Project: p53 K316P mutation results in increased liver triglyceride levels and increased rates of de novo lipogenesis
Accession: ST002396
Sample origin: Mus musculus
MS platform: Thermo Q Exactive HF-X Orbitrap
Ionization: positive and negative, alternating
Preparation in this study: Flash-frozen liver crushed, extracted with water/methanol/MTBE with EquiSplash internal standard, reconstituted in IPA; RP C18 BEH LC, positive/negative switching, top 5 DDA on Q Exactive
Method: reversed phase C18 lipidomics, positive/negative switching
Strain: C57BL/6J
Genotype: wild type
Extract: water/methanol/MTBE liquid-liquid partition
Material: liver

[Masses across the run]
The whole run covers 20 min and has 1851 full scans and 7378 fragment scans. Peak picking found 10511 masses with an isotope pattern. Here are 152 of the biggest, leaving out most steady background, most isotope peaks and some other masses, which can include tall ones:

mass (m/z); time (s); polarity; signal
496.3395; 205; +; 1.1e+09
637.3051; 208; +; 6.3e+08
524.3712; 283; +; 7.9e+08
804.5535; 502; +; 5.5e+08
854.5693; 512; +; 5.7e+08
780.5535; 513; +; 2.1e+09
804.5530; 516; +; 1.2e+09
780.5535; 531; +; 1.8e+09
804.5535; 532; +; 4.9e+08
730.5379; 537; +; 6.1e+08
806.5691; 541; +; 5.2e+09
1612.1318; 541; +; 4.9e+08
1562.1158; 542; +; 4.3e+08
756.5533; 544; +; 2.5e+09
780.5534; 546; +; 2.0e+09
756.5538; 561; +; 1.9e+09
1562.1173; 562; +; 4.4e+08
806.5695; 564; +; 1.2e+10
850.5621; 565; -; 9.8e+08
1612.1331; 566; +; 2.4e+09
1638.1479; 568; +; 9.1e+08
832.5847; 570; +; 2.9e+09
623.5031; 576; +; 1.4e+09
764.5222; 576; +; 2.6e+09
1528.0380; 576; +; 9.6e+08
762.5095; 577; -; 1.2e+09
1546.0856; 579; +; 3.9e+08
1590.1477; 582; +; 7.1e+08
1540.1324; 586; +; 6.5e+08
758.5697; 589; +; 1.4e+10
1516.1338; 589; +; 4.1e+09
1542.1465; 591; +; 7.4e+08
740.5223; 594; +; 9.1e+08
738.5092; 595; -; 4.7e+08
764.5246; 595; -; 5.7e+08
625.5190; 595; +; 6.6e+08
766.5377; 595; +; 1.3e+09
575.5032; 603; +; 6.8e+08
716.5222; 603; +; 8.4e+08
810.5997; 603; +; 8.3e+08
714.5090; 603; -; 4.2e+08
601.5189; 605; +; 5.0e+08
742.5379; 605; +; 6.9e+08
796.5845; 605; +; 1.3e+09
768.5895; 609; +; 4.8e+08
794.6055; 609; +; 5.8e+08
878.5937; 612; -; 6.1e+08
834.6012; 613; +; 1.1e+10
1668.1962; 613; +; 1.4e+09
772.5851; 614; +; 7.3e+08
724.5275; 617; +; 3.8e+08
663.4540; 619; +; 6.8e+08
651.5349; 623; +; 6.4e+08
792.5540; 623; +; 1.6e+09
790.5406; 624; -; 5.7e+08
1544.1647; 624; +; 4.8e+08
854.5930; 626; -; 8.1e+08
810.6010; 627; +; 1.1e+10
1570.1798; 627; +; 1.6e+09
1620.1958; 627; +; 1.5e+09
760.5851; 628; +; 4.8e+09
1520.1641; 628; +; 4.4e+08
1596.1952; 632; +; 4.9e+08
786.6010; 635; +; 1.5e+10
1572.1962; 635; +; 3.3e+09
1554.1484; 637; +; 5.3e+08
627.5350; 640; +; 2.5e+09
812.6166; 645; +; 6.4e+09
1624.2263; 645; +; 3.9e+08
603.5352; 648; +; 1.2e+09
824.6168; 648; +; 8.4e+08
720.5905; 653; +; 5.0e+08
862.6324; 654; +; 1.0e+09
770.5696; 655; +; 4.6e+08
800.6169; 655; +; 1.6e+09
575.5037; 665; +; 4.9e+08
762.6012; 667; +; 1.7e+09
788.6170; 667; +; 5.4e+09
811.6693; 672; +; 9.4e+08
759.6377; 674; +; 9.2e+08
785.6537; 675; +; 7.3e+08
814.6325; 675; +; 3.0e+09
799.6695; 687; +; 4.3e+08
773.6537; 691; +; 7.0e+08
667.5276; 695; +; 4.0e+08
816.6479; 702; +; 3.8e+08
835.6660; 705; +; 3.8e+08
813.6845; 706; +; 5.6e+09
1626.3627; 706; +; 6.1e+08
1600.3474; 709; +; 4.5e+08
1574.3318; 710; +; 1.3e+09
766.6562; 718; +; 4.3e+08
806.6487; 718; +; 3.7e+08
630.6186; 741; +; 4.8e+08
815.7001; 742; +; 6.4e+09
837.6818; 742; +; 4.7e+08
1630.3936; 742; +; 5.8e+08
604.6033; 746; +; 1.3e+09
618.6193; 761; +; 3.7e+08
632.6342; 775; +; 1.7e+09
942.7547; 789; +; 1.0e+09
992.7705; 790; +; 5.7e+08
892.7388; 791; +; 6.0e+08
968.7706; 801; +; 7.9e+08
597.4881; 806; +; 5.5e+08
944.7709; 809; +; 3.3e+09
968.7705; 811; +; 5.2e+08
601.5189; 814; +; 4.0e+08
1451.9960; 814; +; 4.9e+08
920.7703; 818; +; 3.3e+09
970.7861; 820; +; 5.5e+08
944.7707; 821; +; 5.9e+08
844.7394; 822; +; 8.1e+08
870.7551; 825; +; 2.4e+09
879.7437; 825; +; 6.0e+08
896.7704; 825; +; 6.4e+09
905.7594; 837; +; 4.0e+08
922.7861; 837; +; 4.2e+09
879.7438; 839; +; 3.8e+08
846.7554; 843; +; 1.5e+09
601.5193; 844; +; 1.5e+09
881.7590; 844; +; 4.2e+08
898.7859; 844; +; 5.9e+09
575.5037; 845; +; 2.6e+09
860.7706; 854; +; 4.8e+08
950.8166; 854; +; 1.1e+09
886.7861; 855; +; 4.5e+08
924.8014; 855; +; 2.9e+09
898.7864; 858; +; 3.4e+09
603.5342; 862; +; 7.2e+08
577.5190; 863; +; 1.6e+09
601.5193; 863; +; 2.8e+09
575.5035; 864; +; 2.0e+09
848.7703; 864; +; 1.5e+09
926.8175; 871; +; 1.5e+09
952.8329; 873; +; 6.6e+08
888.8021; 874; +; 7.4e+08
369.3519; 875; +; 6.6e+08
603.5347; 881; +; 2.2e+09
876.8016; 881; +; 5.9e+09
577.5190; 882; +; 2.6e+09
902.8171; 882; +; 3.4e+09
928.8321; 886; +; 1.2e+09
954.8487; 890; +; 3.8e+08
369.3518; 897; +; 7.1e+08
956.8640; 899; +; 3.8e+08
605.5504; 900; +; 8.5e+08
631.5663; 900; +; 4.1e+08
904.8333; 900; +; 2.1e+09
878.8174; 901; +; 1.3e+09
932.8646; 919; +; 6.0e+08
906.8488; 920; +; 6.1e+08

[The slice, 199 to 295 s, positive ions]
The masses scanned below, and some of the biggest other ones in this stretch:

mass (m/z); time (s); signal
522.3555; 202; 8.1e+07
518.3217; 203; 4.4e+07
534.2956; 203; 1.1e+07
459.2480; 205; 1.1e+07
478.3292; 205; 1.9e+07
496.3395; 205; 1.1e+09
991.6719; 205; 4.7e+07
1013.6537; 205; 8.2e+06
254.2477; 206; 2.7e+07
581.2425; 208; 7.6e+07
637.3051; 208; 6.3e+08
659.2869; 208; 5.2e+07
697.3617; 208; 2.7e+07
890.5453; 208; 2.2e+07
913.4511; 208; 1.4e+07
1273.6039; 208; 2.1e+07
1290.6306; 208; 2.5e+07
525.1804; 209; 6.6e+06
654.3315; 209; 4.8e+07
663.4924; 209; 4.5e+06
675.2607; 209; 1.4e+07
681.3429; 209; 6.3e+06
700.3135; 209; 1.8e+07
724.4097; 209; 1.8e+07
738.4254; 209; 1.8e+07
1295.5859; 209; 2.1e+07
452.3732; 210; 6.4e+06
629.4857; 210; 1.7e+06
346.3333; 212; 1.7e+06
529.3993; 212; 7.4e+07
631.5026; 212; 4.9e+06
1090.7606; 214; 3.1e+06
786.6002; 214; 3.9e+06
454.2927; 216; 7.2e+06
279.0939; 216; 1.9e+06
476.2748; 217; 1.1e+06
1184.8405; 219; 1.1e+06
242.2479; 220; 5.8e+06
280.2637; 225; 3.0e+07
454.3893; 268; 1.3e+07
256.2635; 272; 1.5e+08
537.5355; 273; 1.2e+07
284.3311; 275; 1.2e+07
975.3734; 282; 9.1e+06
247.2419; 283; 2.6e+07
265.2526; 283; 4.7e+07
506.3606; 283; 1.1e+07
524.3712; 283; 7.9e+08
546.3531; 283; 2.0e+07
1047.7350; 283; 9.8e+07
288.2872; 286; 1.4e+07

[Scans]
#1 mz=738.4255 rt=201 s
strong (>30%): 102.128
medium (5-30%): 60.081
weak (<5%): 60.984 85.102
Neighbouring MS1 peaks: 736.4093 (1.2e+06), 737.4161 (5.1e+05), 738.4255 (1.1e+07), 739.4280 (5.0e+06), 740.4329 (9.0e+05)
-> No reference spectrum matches. No confident formula. By mass alone: 102.128 C6H16N+, 60.081 C3H10N+.

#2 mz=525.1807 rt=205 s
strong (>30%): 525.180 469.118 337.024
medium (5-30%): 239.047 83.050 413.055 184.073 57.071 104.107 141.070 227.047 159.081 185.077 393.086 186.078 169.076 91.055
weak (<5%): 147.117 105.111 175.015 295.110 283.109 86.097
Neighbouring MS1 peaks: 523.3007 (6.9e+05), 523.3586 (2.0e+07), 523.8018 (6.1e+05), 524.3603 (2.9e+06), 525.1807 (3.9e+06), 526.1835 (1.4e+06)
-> Ion C25H35O8P2+, likely [M+H]+ of C25H34O8P2; structure open.
Ranked candidates for C25H34O8P2 [M+H]+:
CC(C)(C)c1ccc(OP2(=O)OCC3(CO2)COP(=O)(Oc2ccc(C(C)(C)C)cc2)OC3)cc1 (in silico) 9%
CC(C)(C)c1ccccc1OP1(=O)OCC2(CO1)COP(=O)(Oc1ccccc1C(C)(C)C)OC2 (in silico) 4%
not listed 87%
Peak formulas, by exact mass:
525.180 precursor
469.118 C21H27O8P2+
413.055 C17H19O8P2+
393.086 C15H23O8P2+
337.024 C11H15O8P2+
239.047 C11H12O4P+
227.047 C10H12O4P+
159.081 C11H11O+
147.117 C11H15+
141.070 C11H9+
91.055 C7H7+
83.050 C5H7O+
57.071 C4H9+

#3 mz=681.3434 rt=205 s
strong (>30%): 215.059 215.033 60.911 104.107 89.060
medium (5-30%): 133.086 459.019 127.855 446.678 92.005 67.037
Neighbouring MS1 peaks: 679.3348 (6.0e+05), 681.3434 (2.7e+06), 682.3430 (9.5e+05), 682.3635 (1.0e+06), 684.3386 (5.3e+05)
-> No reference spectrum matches. No confident formula. By mass alone: 133.086 C6H13O3+, 104.107 C5H14NO+, 89.060 C4H9O2+. Commonly read as 133.086 (polyethylene glycol unit), 104.107 (choline), 89.060 (polyethylene glycol unit), though other structures fit.

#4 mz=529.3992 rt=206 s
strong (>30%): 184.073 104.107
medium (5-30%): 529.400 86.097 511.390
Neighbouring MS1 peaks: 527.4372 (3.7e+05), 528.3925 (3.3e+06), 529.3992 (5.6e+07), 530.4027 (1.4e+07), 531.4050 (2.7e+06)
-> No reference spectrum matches. Formula candidates: C32H53N2O4+, score 0.63; C25H58N2O7P+, score 0.35. If right, neutral C32H52N2O4, [M+H]+. Under C32H53N2O4+: fragments: 511.390 C32H51N2O3+, 104.107 C5H14NO+, 86.097 C5H12N+.

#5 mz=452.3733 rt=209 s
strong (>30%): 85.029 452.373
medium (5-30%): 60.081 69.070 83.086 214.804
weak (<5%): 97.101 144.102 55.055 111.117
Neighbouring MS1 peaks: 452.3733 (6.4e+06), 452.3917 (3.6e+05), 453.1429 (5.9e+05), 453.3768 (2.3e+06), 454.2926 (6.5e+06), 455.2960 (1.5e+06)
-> Composition C27H50NO4+; not identified further. Likely class: Fatty Acyls.
Peak formulas, by exact mass:
452.373 precursor
97.101 C7H13+
85.029 C4H5O2+
83.086 C6H11+
69.070 C5H9+
60.081 C3H10N+

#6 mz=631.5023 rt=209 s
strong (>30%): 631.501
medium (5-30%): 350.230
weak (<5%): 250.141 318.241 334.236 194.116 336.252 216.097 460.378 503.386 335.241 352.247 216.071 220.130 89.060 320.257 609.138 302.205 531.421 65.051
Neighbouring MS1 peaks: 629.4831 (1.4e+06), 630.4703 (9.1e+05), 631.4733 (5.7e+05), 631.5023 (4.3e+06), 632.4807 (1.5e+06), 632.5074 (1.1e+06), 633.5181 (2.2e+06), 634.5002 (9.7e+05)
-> Ion formula probably C36H68N2NaO5+.
Peak formulas, by exact mass:
631.501 precursor
460.378 C27H51NNaO3+
352.247 C18H35NNaO4+
350.230 C18H33NNaO4+
336.252 C18H35NNaO3+
334.236 C18H33NNaO3+
320.257 C18H35NNaO2+
318.241 C18H33NNaO2+
250.141 C12H21NNaO3+
194.116 C9H17NNaO2+

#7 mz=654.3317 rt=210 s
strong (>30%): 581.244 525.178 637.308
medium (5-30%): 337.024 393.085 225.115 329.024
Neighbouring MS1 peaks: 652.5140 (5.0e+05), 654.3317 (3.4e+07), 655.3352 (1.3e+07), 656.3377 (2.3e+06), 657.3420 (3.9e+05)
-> [M+NH4]+ of C33H50O8P2; best candidate, uncertain: CC(C)(C)c1ccc(OP2(=O)OCC3(CO2)COP(=O)(Oc2ccc(C(C)(C)C)cc2C(C)(C)C)OC3)c(C(C)(C)C)c1. Likely class: Organic phosphoric acids and derivatives.
Ranked candidates for C33H50O8P2 [M+NH4]+:
CC(C)(C)c1ccc(OP2(=O)OCC3(CO2)COP(=O)(Oc2ccc(C(C)(C)C)cc2C(C)(C)C)OC3)c(C(C)(C)C)c1 65%
not listed 35%
Peak formulas, by exact mass:
637.308 C33H51O8P2+
581.244 C29H43O8P2+
337.024 C11H15O8P2+

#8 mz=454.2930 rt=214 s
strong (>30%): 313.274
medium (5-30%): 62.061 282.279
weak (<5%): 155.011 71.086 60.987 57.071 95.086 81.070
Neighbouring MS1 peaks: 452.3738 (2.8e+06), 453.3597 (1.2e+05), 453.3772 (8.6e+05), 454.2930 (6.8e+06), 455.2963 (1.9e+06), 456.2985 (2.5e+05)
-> Fragments are those of a lysophosphatidylethanolamine. Mass fits LPE 16:0, C21H44NO7P, as [M+H]+. Branching and the place of the chain on the backbone are not determined.
Peak formulas, by exact mass:
313.274 C19H37O3+
282.279 C18H36NO+
155.011 C3H8O5P+
62.061 C2H8NO+

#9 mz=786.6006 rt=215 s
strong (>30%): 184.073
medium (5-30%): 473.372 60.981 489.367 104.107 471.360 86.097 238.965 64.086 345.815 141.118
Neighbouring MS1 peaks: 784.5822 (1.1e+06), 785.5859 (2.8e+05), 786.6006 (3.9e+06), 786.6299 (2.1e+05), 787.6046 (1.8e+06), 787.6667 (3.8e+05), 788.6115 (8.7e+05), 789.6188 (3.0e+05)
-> Fragments are those of a phosphatidylcholine. Mass fits PC 36:2, C44H84NO8P, as [M+H]+.
Peak formulas, by exact mass:
471.360 C27H52O4P+
184.073 C5H15NO4P+
104.107 C5H14NO+
86.097 C5H12N+

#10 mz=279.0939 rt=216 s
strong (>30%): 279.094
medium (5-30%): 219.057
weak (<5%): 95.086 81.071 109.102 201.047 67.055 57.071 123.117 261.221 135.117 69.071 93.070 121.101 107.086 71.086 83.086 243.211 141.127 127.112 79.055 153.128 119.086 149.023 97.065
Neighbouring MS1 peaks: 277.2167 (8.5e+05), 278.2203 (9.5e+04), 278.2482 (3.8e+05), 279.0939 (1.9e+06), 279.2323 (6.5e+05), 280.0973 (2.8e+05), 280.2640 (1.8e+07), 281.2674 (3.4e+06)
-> Composition C18H16OP+; not identified further.

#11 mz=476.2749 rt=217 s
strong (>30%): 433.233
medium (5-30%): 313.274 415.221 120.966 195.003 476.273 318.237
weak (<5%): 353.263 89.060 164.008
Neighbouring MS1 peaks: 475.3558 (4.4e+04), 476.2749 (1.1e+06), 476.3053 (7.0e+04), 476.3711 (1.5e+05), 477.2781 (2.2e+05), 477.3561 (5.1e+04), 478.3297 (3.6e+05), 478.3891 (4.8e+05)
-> Comes out with scan 8, and the two masses fit one molecule, C21H44NO7P, as [M+H]+ there and [M+Na]+ here. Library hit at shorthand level: LPE 16:0 | C21H44NO7P | [M+Na]+. (lysophosphatidylethanolamine).
Peak formulas, by exact mass:
476.273 precursor
433.233 C19H39NaO7P+
313.274 C19H37O3+
195.003 C3H9NaO6P+

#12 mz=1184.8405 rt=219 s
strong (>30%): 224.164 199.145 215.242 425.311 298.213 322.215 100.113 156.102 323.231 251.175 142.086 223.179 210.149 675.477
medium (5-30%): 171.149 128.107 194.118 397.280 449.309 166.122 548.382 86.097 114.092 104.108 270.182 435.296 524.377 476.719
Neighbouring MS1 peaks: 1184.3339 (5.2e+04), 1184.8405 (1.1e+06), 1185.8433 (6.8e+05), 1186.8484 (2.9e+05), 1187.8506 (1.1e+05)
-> Tentatively CC=CCC(C)C=C1C(=O)NC(CC)C(=O)N(C)CC(=O)N(C)C(CC(C)C)C(=O)NC(C(C)C)C(=O)N(C)C(CC(C)C)C(=O)NC(C)C(=O)NC(C)C(=O)N(C)C(CC(C)C)C(=O)N(C)C(CC(C)C)C(=O)N(C)C(C(C)C)C(=O)N1C or a related isomer (C62H109N11O11, [M+H]+).
Ranked candidates:
CC=CCC(C)C=C1C(=O)NC(CC)C(=O)N(C)CC(=O)N(C)C(CC(C)C)C(=O)NC(C(C)C)C(=O)N(C)C(CC(C)C)C(=O)NC(C)C(=O)NC(C)C(=O)N(C)C(CC(C)C)C(=O)N(C)C(CC(C)C)C(=O)N(C)C(C(C)C)C(=O)N1C as [M+H]+ 21%
CC=CCC(C)C1CC(C)C2C(=O)N(C)C1C(=O)NC(CC)C(=O)N(C)CC(=O)N(C)C(CC(C)C)C(=O)NC(C(C)C)C(=O)N(C)C(CC(C)C)C(=O)NC(C)C(=O)NC(C)C(=O)N(C)C(CC(C)C)C(=O)N(C)C(CC(C)C)C(=O)N2C as [M+H]+ 5%
Isocyclosporin A, CC=CCC(C)C1OC(=O)C(C(C)C)N(C)C(=O)C(CC(C)C)N(C)C(=O)C(CC(C)C)N(C)C(=O)C(C)NC(=O)C(C)NC(=O)C(CC(C)C)N(C)C(=O)C(C(C)C)NC(=O)C(CC(C)C)N(C)C(=O)CN(C)C(=O)C(CC)NC(=O)C1NC as [M+H-H2O]+ 3%
not listed 71%
Peak formulas, by exact mass:
322.215 C17H28N3O3+
298.213 C15H28N3O3+
270.182 C13H24N3O3+
224.164 C13H22NO2+
223.179 C11H21N5+•
210.149 C12H20NO2+
199.145 C10H19N2O2+
194.118 C11H16NO2+
166.122 C8H14N4+•
156.102 C8H14NO2+
142.086 C7H12NO2+
128.107 C7H14NO+
114.092 C6H12NO+
104.108 C5H14NO+
100.113 C6H14N+
86.097 C5H12N+

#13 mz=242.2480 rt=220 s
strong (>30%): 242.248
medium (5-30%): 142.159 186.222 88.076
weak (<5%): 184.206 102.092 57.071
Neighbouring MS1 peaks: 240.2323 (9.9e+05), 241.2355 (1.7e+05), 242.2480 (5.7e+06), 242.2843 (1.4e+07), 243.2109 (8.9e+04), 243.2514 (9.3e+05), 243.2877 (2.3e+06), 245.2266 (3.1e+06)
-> Ion C15H32NO+, likely [M+H]+ of C15H31NO; structure open. The spectrum may be mixed.
Peak formulas, by exact mass:
242.248 precursor
186.222 C12H28N+
184.206 C12H26N+
142.159 C9H20N+
102.092 C5H12NO+
88.076 C4H10NO+
57.071 C4H9+

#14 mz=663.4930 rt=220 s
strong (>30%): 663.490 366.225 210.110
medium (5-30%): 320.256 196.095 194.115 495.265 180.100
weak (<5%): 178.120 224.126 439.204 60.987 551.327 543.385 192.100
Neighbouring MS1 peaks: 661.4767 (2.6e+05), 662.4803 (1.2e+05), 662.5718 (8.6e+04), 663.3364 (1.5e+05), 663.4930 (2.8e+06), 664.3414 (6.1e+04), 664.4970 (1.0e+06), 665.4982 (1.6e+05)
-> Ion formula probably C36H68N2NaO7+. This spectrum alone may not be enough to confirm it.
Ranked candidates for C36H68N2O7 [M+Na]+:
CC(C)CCCCCCCCCCCC(=O)OC(CCCCCCCCCCC(C)C)CC(=O)NCC(=O)NC(CO)C(=O)O 14%
CC(C)CCCCCCCCCCCC(CC(=O)NCC(=O)NC(CO)C(=O)O)OC(=O)CCCCCCCCCCC(C)C (in silico) 8%
CCCCCCCCCCCCCC(=O)OC(CCCCCCCC)CCCCCCCC(=O)NCC(=O)NC(CO)C(=O)O 5%
Topostin D (D640), CCCCCCCCCCCCCC(CC(=O)NCC(=O)NC(CO)C(=O)O)OC(=O)CCCCCCCCCCCC(C)C 3%
not listed 70%
Peak formulas, by exact mass:
663.490 precursor
366.225 C18H33NNaO5+
320.256 C18H35NNaO2+
224.126 C10H19NNaO3+
210.110 C9H17NNaO3+
196.095 C8H15NNaO3+
194.115 C9H17NNaO2+
180.100 C8H15NNaO2+
178.120 C9H17NNaO+

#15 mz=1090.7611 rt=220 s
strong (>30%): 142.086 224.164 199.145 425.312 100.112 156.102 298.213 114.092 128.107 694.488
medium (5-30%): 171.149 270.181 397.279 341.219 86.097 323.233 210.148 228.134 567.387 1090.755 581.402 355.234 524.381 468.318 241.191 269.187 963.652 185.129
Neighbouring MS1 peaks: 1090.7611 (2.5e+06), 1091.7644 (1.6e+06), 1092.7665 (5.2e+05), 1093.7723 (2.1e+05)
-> Ion C55H100N11O11+, likely [M+H]+ of C55H99N11O11; structure open.
Ranked candidates for C55H99N11O11 [M+H]+:
CCC1NC(=O)CN(C)C(=O)C(C(C)C)N(C)C(=O)C(CC(C)C)N(C)C(=O)C(CC(C)C)N(C)C(=O)C(C)NC(=O)C(C)NC(=O)C(CC(C)C)N(C)C(=O)C(C(C)C)NC(=O)C(CC(C)C)N(C)C(=O)CN(C)C1=O 17%
not listed 83%
Peak formulas, by exact mass:
1090.755 precursor
323.233 C18H31N2O3+
269.187 C14H25N2O3+
228.134 C8H16N6O2+•
224.164 C13H22NO2+
210.148 C8H16N7+
199.145 C10H19N2O2+
185.129 C9H17N2O2+
171.149 C9H19N2O+
156.102 C8H14NO2+
142.086 C7H12NO2+
128.107 C7H14NO+
114.092 C6H12NO+
100.112 C6H14N+
86.097 C5H12N+

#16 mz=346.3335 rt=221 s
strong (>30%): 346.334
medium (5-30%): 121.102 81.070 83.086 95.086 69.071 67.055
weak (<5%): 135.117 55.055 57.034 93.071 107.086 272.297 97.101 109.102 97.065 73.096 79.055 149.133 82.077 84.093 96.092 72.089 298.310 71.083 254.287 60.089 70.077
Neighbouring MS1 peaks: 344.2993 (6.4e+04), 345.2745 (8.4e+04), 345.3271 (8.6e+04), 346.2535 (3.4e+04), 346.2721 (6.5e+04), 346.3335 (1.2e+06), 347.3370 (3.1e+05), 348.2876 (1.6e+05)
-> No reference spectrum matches. No confident formula. By mass alone: 135.117 C10H15+, 121.102 C9H13+, 109.102 C8H13+, 107.086 C8H11+, 97.101 C7H13+, 97.065 C6H9O+, 95.086 C7H11+, 93.071 C7H9+, 83.086 C6H11+, 81.070 C6H9+, 79.055 C6H7+, 69.071 C5H9+, 67.055 C5H7+, 57.034 C3H5O+, 55.055 C4H7+.

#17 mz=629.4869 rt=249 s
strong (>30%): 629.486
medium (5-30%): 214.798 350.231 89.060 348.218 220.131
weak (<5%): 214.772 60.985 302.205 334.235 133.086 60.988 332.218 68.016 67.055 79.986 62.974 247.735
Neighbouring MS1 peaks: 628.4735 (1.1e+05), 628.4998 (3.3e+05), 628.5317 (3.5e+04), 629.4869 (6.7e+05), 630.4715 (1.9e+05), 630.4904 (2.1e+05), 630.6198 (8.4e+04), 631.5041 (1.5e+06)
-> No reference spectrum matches. No confident formula. By mass alone: 133.086 C6H13O3+, 89.060 C4H9O2+, 67.055 C5H7+. Commonly read as 133.086 (polyethylene glycol unit), 89.060 (polyethylene glycol unit), though other structures fit.

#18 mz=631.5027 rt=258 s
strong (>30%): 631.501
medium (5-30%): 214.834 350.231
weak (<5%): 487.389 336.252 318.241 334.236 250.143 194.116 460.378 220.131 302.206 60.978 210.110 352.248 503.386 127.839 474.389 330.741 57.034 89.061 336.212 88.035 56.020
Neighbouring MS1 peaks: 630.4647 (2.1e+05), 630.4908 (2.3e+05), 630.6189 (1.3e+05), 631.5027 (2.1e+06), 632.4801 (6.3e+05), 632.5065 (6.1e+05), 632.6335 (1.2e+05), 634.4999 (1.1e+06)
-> Ion formula probably C36H68N2NaO5+. This scan alone may not settle the call.
Peak formulas, by exact mass:
631.501 precursor
487.389 C28H52N2NaO3+
350.231 C18H33NNaO4+
336.252 C18H35NNaO3+
334.236 C18H33NNaO3+
318.241 C18H33NNaO2+
250.143 C12H21NNaO3+
220.131 C11H19NNaO2+
210.110 C9H17NNaO3+
194.116 C9H17NNaO2+
57.034 C3H5O+

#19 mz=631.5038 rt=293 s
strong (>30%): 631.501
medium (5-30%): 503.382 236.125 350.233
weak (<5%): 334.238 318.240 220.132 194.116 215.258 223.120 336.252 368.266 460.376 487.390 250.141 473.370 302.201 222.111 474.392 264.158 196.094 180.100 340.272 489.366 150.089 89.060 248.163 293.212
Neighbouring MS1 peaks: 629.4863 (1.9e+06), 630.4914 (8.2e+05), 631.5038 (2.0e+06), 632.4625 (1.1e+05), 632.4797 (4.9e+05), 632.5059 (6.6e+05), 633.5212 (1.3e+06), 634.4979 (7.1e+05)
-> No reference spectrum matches. No confident formula. By mass alone: 89.060 C4H9O2+.

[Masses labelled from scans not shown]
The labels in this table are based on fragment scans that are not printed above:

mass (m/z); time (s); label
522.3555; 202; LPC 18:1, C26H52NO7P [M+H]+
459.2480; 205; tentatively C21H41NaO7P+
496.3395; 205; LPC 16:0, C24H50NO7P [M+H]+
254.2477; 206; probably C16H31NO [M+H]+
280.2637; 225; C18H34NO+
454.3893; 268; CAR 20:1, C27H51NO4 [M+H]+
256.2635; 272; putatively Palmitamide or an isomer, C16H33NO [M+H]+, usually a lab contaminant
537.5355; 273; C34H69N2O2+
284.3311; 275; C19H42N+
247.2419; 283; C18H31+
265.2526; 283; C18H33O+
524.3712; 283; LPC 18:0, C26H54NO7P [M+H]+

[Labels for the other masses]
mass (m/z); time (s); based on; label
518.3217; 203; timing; probably [M+Na]+ of the molecule that gives 496.3395 (LPC 16:0)
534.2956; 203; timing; probably [M+K]+ of the molecule that gives 496.3395 (LPC 16:0)
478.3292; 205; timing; probably [M+H-H2O]+ of the molecule that gives 496.3395 (LPC 16:0)
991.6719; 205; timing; probably [2M+H]+ of the molecule that gives 496.3395 (LPC 16:0)
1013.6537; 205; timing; probably [2M+Na]+ of the molecule that gives 496.3395 (LPC 16:0)
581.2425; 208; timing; probably an in-source fragment of the molecule that gives 654.3315 (C33H50O8P2), usually a lab contaminant
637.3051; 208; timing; probably [M+H]+ of the molecule that gives 654.3315 (C33H50O8P2), usually a lab contaminant
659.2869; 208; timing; probably [M+Na]+ of the molecule that gives 654.3315 (C33H50O8P2), usually a lab contaminant
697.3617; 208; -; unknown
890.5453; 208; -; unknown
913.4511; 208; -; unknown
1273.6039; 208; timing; probably [2M+H]+ of the molecule that gives 654.3315 (C33H50O8P2), usually a lab contaminant
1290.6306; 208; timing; probably [2M+NH4]+ of the molecule that gives 654.3315 (C33H50O8P2), usually a lab contaminant
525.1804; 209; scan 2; probably C25H34O8P2 [M+H]+
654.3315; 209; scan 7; tentatively CC(C)(C)c1ccc(OP2(=O)OCC3(CO2)COP(=O)(Oc2ccc(C(C)(C)C)cc2C(C)(C)C)OC3)c(C(C)(C)C)c1, C33H50O8P2 [M+NH4]+, usually a lab contaminant
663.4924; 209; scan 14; tentatively C36H68N2NaO7+
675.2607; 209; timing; probably [M+K]+ of the molecule that gives 654.3315 (C33H50O8P2), usually a lab contaminant
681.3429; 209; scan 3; unknown
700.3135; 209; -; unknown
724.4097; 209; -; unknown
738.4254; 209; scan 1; unknown
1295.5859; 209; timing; probably [2M+Na]+ of the molecule that gives 654.3315 (C33H50O8P2), usually a lab contaminant
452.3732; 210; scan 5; C27H50NO4+
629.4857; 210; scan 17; unknown
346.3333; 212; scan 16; unknown
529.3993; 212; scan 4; unknown
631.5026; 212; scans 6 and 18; tentatively C36H68N2NaO5+
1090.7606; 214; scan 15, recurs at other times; probably C55H99N11O11 [M+H]+ (perhaps background, or a peak's tail)
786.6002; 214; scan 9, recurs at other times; PC 36:2, C44H84NO8P [M+H]+ (perhaps background, or a peak's tail)
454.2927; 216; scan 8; LPE 16:0, C21H44NO7P [M+H]+
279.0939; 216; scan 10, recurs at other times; probably C18H16OP+ (perhaps background, or a peak's tail)
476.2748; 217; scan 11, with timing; probably [M+Na]+ of the molecule that gives 454.2927 (LPE 16:0)
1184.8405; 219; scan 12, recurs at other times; tentatively CC=CCC(C)C=C1C(=O)NC(CC)C(=O)N(C)CC(=O)N(C)C(CC(C)C)C(=O)NC(C(C)C)C(=O)N(C)C(CC(C)C)C(=O)NC(C)C(=O)NC(C)C(=O)N(C)C(CC(C)C)C(=O)N(C)C(CC(C)C)C(=O)N(C)C(C(C)C)C(=O)N1C or an isomer, C62H109N11O11 [M+H]+ (perhaps background, or a peak's tail)
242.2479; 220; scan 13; probably C15H31NO [M+H]+ (the spectrum may be mixed)
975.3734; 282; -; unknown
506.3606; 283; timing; probably [M+H-H2O]+ of the molecule that gives 524.3712 (LPC 18:0)
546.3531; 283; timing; probably [M+Na]+ of the molecule that gives 524.3712 (LPC 18:0)
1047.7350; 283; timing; probably [2M+H]+ of the molecule that gives 524.3712 (LPC 18:0)
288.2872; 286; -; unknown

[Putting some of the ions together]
- At 205 s, 6 masses probably come from one molecule, LPC 16:0 (C24H50NO7P): 496.3395 [M+H]+, 518.3217 [M+Na]+, 534.2956 [M+K]+, 478.3292 [M+H-H2O]+, 991.6719 [2M+H]+ and 1013.6537 [2M+Na]+.
- At 209 s, 8 masses probably come from one molecule, tentatively CC(C)(C)c1ccc(OP2(=O)OCC3(CO2)COP(=O)(Oc2ccc(C(C)(C)C)cc2C(C)(C)C)OC3)c(C(C)(C)C)c1 (C33H50O8P2), usually a lab contaminant: 654.3315 [M+NH4]+, 637.3051 [M+H]+, 659.2869 [M+Na]+, 675.2607 [M+K]+, 1273.6039 [2M+H]+, 1295.5859 [2M+Na]+, 1290.6306 [2M+NH4]+ and 581.2425 fragment.
- At 216 s, 2 masses probably come from one molecule, LPE 16:0 (C21H44NO7P): 454.2927 [M+H]+ and 476.2748 [M+Na]+.
- At 283 s, 4 masses probably come from one molecule, LPC 18:0 (C26H54NO7P): 524.3712 [M+H]+, 546.3531 [M+Na]+, 506.3606 [M+H-H2O]+ and 1047.7350 [2M+H]+.